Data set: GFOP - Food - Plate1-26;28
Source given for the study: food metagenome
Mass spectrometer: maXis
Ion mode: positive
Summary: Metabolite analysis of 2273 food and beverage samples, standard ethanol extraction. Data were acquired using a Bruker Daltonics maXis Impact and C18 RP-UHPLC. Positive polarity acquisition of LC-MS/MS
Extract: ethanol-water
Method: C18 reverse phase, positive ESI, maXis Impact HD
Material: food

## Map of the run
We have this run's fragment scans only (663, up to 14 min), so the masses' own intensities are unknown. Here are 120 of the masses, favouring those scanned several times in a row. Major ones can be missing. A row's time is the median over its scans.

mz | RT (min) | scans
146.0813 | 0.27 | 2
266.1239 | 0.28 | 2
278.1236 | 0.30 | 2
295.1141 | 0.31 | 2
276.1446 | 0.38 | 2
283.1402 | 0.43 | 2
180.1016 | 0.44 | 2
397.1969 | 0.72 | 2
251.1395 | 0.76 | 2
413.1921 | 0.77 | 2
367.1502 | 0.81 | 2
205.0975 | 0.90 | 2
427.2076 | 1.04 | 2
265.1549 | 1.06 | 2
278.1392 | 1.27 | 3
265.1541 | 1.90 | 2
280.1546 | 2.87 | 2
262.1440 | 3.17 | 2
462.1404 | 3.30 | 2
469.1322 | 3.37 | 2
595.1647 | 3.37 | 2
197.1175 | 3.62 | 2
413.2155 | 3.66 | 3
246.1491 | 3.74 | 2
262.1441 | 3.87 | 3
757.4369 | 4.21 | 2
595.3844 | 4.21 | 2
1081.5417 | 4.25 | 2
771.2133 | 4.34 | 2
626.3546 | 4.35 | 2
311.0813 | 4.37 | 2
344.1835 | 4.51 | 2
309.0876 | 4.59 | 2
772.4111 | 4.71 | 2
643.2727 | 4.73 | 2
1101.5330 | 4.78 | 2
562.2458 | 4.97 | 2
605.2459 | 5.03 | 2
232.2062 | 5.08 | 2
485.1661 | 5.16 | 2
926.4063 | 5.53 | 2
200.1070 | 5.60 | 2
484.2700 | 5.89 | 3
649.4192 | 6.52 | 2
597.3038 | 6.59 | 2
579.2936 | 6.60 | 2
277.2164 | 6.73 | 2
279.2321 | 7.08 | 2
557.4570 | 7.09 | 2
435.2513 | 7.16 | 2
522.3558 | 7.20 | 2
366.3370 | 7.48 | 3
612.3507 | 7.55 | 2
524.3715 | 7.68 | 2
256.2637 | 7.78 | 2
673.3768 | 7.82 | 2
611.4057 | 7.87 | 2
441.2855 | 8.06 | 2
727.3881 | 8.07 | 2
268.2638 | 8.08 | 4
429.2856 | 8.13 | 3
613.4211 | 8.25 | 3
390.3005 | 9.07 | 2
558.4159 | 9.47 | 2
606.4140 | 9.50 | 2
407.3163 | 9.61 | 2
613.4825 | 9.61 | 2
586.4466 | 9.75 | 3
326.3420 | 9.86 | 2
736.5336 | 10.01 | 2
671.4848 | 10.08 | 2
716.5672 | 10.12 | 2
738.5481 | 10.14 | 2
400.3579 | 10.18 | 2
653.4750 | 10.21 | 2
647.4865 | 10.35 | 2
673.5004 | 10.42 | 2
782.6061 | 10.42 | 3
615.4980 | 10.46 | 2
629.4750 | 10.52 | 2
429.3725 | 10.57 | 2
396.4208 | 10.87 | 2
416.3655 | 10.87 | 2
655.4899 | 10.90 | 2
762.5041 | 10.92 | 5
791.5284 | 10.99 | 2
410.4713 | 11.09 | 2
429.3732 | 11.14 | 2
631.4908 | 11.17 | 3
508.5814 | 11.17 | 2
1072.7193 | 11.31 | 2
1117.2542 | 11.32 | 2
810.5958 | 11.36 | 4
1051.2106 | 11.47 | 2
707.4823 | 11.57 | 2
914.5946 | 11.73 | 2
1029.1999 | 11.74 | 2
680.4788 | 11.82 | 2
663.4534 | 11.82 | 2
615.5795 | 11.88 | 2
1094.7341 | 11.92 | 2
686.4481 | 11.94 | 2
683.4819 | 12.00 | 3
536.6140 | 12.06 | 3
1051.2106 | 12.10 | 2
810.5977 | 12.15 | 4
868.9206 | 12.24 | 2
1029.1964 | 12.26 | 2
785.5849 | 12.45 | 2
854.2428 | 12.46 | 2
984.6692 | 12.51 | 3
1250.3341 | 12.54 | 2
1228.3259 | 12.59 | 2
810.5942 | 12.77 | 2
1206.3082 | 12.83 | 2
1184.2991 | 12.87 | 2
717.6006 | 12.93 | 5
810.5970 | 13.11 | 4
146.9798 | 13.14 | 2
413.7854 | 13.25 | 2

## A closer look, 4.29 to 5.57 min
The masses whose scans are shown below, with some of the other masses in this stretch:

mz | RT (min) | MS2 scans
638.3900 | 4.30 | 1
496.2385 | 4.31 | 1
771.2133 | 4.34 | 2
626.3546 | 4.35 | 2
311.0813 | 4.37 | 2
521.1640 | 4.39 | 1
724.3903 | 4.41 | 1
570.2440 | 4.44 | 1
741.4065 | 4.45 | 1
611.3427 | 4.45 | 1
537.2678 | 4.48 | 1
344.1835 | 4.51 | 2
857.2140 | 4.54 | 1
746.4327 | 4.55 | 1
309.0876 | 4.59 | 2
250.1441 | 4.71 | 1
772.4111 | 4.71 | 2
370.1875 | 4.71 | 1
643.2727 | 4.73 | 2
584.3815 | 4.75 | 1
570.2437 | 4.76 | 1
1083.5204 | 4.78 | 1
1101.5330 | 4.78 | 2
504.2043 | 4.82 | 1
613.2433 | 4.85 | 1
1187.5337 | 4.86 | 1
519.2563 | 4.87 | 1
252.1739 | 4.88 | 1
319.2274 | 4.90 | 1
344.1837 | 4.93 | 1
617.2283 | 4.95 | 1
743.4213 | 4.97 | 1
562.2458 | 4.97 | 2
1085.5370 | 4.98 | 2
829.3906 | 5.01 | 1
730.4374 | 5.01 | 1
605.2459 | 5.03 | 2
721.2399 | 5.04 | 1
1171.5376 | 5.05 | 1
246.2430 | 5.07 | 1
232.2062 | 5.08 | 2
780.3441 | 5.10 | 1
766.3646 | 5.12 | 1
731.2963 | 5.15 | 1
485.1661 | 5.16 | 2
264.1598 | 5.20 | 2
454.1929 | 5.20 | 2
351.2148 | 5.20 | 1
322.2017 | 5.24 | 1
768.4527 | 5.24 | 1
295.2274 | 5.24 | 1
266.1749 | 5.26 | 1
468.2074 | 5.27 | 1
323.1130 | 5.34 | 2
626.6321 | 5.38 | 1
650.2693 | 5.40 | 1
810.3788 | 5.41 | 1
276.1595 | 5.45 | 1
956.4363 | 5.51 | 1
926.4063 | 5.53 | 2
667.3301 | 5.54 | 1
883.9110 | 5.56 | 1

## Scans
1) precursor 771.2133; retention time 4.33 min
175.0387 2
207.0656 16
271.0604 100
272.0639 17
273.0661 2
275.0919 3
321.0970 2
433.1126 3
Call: The ion is C37H39O18+. Estimated probability 0.99.
Fragment ions: 207.0656 C11H11O4+; 271.0604 C15H11O5+

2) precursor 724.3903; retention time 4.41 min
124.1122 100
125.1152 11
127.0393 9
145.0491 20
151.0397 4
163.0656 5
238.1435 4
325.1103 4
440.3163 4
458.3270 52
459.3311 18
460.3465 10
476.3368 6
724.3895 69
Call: Tentative composition C37H58NO13+. Estimated probability 0.58.
Fragment ions: 124.1122 C8H14N+; 127.0393 C6H7O3+; 145.0491 C6H9O4+; 238.1435 C13H20NO3+; 458.3270 C28H44NO4+; 476.3368 C28H46NO5+; 724.3895 C37H58NO13+ precursor

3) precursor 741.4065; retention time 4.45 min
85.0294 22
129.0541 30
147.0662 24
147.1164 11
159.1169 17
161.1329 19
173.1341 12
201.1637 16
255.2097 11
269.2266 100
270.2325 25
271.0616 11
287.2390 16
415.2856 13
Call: C38H61O14+; most likely C38H60O14 as [M+H]+. No structure assigned. Estimated probability 0.73.
Fragment ions: 85.0294 C4H5O2+; 129.0541 C6H9O3+; 147.0662 C6H11O4+; 147.1164 C11H15+; 159.1169 C12H15+; 161.1329 C12H17+; 201.1637 C15H21+; 269.2266 C20H29+; 415.2856 C26H39O4+

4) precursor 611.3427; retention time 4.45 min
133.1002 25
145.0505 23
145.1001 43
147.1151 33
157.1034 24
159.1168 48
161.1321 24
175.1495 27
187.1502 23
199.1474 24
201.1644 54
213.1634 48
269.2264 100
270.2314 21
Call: The ion is C32H51O11+. Estimated probability 0.90.
Fragment ions: 145.0505 C6H9O4+; 159.1168 C12H15+; 161.1321 C12H17+; 199.1474 C15H19+; 201.1644 C15H21+; 213.1634 C16H21+; 269.2264 C20H29+

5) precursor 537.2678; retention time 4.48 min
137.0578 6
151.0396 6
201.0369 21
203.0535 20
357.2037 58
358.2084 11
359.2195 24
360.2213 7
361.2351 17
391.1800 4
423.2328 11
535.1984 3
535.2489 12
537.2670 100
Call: C26H42NaO10+; most likely C26H42O10 as [M+Na]+. No structure assigned. Estimated probability 0.91.
Fragment ions: 137.0578 C6H10NaO2+; 151.0396 C8H7O3+; 201.0369 C6H10NaO6+; 203.0535 C6H12NaO6+; 357.2037 C20H30NaO4+; 359.2195 C20H32NaO4+; 361.2351 C20H34NaO4+; 537.2670 C26H42NaO10+ precursor

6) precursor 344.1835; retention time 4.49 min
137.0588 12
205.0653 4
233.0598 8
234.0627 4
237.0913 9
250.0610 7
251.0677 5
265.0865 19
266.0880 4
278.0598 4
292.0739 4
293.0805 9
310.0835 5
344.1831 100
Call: Tentative composition C18H27NNaO4+. A better scan would help confirm this.

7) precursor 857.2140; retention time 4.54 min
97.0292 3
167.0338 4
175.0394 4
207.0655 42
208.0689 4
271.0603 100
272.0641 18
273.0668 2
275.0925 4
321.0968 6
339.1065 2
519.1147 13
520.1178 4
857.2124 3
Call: The ion is C40H41O21+. Estimated probability 0.91.
Fragment ions: 175.0394 C10H7O3+; 207.0655 C11H11O4+; 271.0603 C15H11O5+; 275.0925 C15H15O5+; 321.0968 C16H17O7+; 519.1147 C24H23O13+; 857.2124 C40H41O21+ precursor

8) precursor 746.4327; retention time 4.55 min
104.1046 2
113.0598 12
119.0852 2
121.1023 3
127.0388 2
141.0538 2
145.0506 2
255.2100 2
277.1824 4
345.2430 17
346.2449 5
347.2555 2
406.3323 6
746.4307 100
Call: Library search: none. No formula scored well. By mass alone: 127.0388 C6H7O3+, 119.0852 C9H11+, 113.0598 C6H9O2+.

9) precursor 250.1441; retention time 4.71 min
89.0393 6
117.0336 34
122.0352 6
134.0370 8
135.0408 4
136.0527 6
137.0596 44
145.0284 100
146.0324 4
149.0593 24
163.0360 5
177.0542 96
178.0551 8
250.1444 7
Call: The ion is C14H20NO3+. Estimated probability 1.00. Class: Cinnamic acids and derivatives.
Fragment ions: 89.0393 C7H5+; 117.0336 C8H5O+; 137.0596 C8H9O2+; 149.0593 C9H9O2+; 177.0542 C10H9O3+ (C4H11N lost); 250.1444 C14H20NO3+ precursor

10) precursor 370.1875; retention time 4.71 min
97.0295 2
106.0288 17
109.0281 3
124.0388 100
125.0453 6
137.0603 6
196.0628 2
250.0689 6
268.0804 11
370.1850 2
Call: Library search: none. No formula scored well. By mass alone: 137.0603 C8H9O2+.

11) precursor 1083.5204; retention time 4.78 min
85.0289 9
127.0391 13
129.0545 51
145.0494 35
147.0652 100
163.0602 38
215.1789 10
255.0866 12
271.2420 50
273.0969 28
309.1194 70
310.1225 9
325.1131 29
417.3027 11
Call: The ion is C50H83O25+. Estimated probability 0.99.
Fragment ions: 85.0289 C4H5O2+; 127.0391 C6H7O3+; 129.0545 C6H9O3+; 145.0494 C6H9O4+; 147.0652 C6H11O4+; 163.0602 C6H11O5+; 215.1789 C16H23+; 255.0866 C12H15O6+; 271.2420 C20H31+; 273.0969 C12H17O7+; 309.1194 C12H21O9+; 325.1131 C12H21O10+

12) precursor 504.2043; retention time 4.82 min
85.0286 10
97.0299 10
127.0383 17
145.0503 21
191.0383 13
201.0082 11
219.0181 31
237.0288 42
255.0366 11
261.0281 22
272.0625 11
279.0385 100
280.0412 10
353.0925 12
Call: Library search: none. No formula scored well. By mass alone: 85.0286 C4H5O2+.

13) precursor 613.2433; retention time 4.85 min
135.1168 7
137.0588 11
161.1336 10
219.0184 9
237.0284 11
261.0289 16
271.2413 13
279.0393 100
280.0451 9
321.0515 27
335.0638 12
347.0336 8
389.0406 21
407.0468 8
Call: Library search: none. No formula scored well. By mass alone: 135.1168 C10H15+.

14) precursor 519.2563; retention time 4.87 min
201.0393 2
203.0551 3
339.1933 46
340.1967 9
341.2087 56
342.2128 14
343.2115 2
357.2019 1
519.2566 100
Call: C26H40NaO9+; most likely C26H40O9 as [M+Na]+. No structure assigned. Estimated probability 0.95.
Fragment ions: 203.0551 C8H11O6+; 339.1933 C20H28NaO3+; 341.2087 C20H30NaO3+; 519.2566 C26H40NaO9+ precursor

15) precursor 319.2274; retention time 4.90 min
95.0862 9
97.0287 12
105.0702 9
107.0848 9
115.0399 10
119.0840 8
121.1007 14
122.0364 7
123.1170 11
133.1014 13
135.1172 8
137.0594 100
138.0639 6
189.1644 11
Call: The ion is C20H31O3+. Estimated probability 1.00.
Fragment ions: 95.0862 C7H11+; 97.0287 C5H5O2+; 105.0702 C8H9+; 107.0848 C8H11+; 115.0399 C5H7O3+; 121.1007 C9H13+; 123.1170 C9H15+; 133.1014 C10H13+; 135.1172 C10H15+; 137.0594 C8H9O2+; 189.1644 C14H21+

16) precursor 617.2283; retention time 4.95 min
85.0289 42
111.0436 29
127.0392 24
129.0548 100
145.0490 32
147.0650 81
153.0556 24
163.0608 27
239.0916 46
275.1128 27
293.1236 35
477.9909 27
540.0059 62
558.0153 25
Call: The ion is C24H41O18+. Estimated probability 0.95.
Fragment ions: 85.0289 C4H5O2+; 111.0436 C6H7O2+; 127.0392 C6H7O3+; 129.0548 C6H9O3+; 145.0490 C6H9O4+; 147.0650 C6H11O4+; 153.0556 C8H9O3+; 163.0608 C6H11O5+; 239.0916 C12H15O5+; 275.1128 C12H19O7+; 293.1236 C12H21O8+

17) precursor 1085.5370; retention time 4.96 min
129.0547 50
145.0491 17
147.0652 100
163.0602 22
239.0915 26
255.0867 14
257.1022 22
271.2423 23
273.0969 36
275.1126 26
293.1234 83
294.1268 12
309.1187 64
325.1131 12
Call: Putatively Capsianoside ii (C50H84O25, [M+H]+): C=CC(C)(CCC=C(C)CCC=C(C)CCC=C(C)COC1OC(C)C(O)C(OC2OC(COC3OC(C)C(O)C(O)C3O)C(O)C(O)C2O)C1O)OC1OC(CO)C(O)C(O)C1OC1OC(CO)C(O)C(O)C1O A positional isomer or stereoisomer could give the same spectrum.
Fragment ions: 129.0547 C6H9O3+; 145.0491 C6H9O4+; 147.0652 C6H11O4+; 163.0602 C6H11O5+; 239.0915 C12H15O5+; 255.0867 C12H15O6+; 257.1022 C12H17O6+; 271.2423 C20H31+; 273.0969 C12H17O7+; 275.1126 C12H19O7+; 293.1234 C12H21O8+; 309.1187 C12H21O9+; 325.1131 C12H21O10+

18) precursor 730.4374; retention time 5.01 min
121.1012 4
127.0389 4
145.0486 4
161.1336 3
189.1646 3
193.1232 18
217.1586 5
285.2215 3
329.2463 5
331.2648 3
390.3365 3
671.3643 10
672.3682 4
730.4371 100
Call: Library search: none. No formula scored well. Precursor loses C3H9N to 671.3643. By mass alone: 127.0389 C6H7O3+, 121.1012 C9H13+.

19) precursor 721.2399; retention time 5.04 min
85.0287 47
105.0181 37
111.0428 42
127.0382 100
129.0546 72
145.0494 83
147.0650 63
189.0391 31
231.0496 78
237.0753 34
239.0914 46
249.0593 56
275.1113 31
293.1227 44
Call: C27H45O22+; most likely C27H44O22 as [M+H]+. No structure assigned. Estimated probability 0.92.
Fragment ions: 85.0287 C4H5O2+; 105.0181 C3H5O4+; 127.0382 C6H7O3+; 129.0546 C6H9O3+; 145.0494 C6H9O4+; 147.0650 C6H11O4+; 189.0391 C7H9O6+; 231.0496 C9H11O7+; 237.0753 C12H13O5+; 239.0914 C12H15O5+; 293.1227 C12H21O8+

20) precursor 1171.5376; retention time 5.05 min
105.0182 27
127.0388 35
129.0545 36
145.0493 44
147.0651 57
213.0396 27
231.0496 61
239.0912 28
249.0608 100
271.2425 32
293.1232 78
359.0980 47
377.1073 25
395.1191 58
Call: The ion is C53H87O28+. Estimated probability 0.91.
Fragment ions: 105.0182 C3H5O4+; 127.0388 C6H7O3+; 129.0545 C6H9O3+; 145.0493 C6H9O4+; 147.0651 C6H11O4+; 213.0396 C9H9O6+; 231.0496 C9H11O7+; 239.0912 C12H15O5+; 249.0608 C9H13O8+; 271.2425 C20H31+; 293.1232 C12H21O8+; 359.0980 C15H19O10+; 377.1073 C15H21O11+; 395.1191 C15H23O12+

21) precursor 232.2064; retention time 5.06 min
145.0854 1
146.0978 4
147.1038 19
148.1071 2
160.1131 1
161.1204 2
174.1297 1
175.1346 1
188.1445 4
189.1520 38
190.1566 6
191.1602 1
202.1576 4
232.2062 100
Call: Tentative composition C16H26N+. This spectrum alone may not be enough to confirm it. Estimated probability 0.84.
Fragment ions: 147.1038 C10H13N+•; 188.1445 C13H18N+ (C3H8 lost); 189.1520 C13H19N+•; 232.2062 C16H26N+ precursor

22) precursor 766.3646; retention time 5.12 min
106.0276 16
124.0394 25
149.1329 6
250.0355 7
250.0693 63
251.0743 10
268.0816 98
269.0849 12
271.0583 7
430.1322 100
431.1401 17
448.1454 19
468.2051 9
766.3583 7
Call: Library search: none. No formula scored well. By mass alone: 149.1329 C11H17+, 124.0394 C6H6NO2+.

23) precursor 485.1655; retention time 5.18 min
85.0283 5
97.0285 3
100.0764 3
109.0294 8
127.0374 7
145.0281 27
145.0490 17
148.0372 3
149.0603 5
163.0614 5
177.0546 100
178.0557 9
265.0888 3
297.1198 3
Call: The ion is C22H29O12+. Estimated probability 0.99.
Fragment ions: 85.0283 C4H5O2+; 109.0294 C6H5O2+; 145.0281 C9H5O2+; 145.0490 C6H9O4+; 149.0603 C9H9O2+; 177.0546 C10H9O3+

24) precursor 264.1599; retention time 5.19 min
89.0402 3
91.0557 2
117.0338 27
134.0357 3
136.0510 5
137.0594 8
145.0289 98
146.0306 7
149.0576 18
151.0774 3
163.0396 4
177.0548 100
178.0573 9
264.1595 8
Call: The ion is C15H22NO3+. Estimated probability 1.00.
Fragment ions: 117.0338 C8H5O+; 137.0594 C8H9O2+; 145.0289 C9H5O2+; 177.0548 C10H9O3+ (C5H13N lost); 264.1595 C15H22NO3+ precursor

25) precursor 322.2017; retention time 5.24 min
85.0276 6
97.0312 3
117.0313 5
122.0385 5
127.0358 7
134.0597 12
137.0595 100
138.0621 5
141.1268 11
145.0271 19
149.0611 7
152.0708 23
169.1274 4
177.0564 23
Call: C18H28NO4+; most likely C18H27NO4 as [M+H]+. No structure assigned. Estimated probability 0.86.
Fragment ions: 85.0276 C4H5O2+; 134.0597 C8H8NO+; 137.0595 C8H9O2+; 141.1268 C9H17O+; 152.0708 C8H10NO2+

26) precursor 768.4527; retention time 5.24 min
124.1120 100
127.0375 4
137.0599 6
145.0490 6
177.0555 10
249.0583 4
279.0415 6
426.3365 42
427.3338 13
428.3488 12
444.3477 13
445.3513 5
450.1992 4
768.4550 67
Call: Tentatively the lipid Hex2Cer 28:6;O2 (C40H65NO13, [M+H]+). Estimated probability 0.58.
Fragment ions: 124.1120 C8H14N+; 137.0599 C8H9O2+; 145.0490 C6H9O4+; 177.0555 C10H9O3+; 426.3365 C28H44NO2+; 444.3477 C28H46NO3+; 768.4550 C40H66NO13+ precursor

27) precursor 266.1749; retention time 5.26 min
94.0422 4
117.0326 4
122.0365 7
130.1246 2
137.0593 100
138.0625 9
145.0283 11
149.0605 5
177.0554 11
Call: The ion is C15H24NO3+. Estimated probability 0.98.
Fragment ions: 117.0326 C8H5O+; 137.0593 C8H9O2+; 145.0283 C9H5O2+; 149.0605 C9H9O2+

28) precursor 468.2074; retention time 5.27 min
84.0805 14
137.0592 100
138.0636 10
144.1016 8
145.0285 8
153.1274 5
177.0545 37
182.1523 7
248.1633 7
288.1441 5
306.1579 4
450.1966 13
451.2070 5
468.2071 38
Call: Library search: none. No formula scored well. Precursor loses H2O to 450.1966. By mass alone: 84.0805 C5H10N+.

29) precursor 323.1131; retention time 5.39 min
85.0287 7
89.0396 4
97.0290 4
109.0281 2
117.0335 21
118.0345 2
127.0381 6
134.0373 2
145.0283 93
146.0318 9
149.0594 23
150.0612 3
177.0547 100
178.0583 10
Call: Tentatively COc1cc(C=CC(=O)OC2C(C)OC(O)C(O)C2O)ccc1O or a related isomer (C16H20O8, [M+H-H2O]+). Estimated probability 0.52.
Candidates for C16H20O8 [M+H-H2O]+, with the chance of each: COc1cc(C=CC(=O)OC2C(C)OC(O)C(O)C2O)ccc1O (23%); COc1cc(C=CC(=O)OC2C(O)C(C)OC(O)C2O)ccc1O (6%); COc1cc(C=CC(=O)OC2C(O)OC(C)C(O)C2O)ccc1O (6%); something else (65%)
Fragment ions: 85.0287 C4H5O2+; 97.0290 C5H5O2+; 117.0335 C8H5O+; 127.0381 C6H7O3+; 145.0283 C9H5O2+; 149.0594 C9H9O2+; 177.0547 C10H9O3+

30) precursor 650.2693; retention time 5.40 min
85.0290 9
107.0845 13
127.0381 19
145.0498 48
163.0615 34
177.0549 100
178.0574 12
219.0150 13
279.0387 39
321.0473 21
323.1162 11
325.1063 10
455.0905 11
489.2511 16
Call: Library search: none. No formula scored well. By mass alone: 145.0498 C6H9O4+, 85.0290 C4H5O2+.

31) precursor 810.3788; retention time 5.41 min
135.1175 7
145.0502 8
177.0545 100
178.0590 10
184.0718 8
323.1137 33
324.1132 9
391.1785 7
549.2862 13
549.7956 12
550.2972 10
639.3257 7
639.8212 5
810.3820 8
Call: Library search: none. No formula scored well. By mass alone: 135.1175 C10H15+.

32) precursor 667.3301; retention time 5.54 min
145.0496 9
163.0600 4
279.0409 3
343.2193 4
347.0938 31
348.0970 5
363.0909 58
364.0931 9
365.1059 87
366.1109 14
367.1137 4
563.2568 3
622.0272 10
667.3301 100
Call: C32H52NaO13+; most likely C32H52O13 as [M+Na]+. No structure assigned. Estimated probability 0.96.
Fragment ions: 145.0496 C6H9O4+; 163.0600 C6H11O5+; 347.0938 C12H20NaO10+; 363.0909 C12H20NaO11+; 365.1059 C12H22NaO11+; 667.3301 C32H52NaO13+ precursor

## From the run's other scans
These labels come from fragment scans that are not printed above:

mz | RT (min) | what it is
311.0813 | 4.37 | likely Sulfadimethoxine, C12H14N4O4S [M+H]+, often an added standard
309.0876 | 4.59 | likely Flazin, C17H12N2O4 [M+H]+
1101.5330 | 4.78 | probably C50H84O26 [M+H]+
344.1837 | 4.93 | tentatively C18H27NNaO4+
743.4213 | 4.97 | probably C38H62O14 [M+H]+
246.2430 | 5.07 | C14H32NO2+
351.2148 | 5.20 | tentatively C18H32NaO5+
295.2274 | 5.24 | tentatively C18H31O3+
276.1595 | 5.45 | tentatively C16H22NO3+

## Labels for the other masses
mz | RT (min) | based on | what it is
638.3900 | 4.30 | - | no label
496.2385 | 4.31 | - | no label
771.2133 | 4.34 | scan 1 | C37H39O18+
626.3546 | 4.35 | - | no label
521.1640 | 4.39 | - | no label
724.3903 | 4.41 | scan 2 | tentatively C37H58NO13+
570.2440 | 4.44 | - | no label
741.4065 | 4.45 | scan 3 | probably C38H60O14 [M+H]+
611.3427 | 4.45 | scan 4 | C32H51O11+
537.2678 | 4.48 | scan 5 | probably C26H42O10 [M+Na]+
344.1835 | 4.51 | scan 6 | tentatively C18H27NNaO4+
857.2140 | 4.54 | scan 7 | C40H41O21+
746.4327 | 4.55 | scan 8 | no label
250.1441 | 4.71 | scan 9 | C14H20NO3+
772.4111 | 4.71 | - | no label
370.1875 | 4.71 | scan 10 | no label
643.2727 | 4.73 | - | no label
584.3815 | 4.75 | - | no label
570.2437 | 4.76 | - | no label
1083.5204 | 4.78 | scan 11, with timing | probably [M+H-H2O]+ of the molecule that gives 1101.5330 (C50H84O26)
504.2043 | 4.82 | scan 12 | no label
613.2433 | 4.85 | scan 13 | no label
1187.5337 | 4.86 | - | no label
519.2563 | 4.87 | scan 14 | probably C26H40O9 [M+Na]+
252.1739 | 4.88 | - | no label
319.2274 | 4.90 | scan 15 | C20H31O3+
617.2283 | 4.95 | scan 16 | C24H41O18+
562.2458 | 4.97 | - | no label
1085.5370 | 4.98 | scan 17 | putatively Capsianoside ii or an isomer, C50H84O25 [M+H]+
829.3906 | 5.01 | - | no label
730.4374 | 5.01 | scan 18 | no label
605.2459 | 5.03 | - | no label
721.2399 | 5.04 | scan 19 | probably C27H44O22 [M+H]+
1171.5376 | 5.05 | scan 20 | C53H87O28+
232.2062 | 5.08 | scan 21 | tentatively C16H26N+
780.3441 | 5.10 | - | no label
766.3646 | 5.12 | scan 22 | no label
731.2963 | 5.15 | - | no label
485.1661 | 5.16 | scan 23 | C22H29O12+
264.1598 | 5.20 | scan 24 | C15H22NO3+
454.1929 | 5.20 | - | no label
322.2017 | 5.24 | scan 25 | probably C18H27NO4 [M+H]+
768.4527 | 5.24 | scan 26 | tentatively Hex2Cer 28:6;O2, C40H65NO13 [M+H]+
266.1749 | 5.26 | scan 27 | C15H24NO3+
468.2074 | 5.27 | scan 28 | no label
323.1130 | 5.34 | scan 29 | tentatively COc1cc(C=CC(=O)OC2C(C)OC(O)C(O)C2O)ccc1O or an isomer, C16H20O8 [M+H-H2O]+
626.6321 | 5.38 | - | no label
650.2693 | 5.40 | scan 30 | no label
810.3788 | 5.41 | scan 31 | no label
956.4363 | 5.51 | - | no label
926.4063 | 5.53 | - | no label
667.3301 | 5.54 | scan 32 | probably C32H52O13 [M+Na]+
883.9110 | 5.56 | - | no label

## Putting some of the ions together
- At 4.78 min, 2 masses probably come from one molecule, C50H84O26: 1101.5330 [M+H]+ and 1083.5204 [M+H-H2O]+.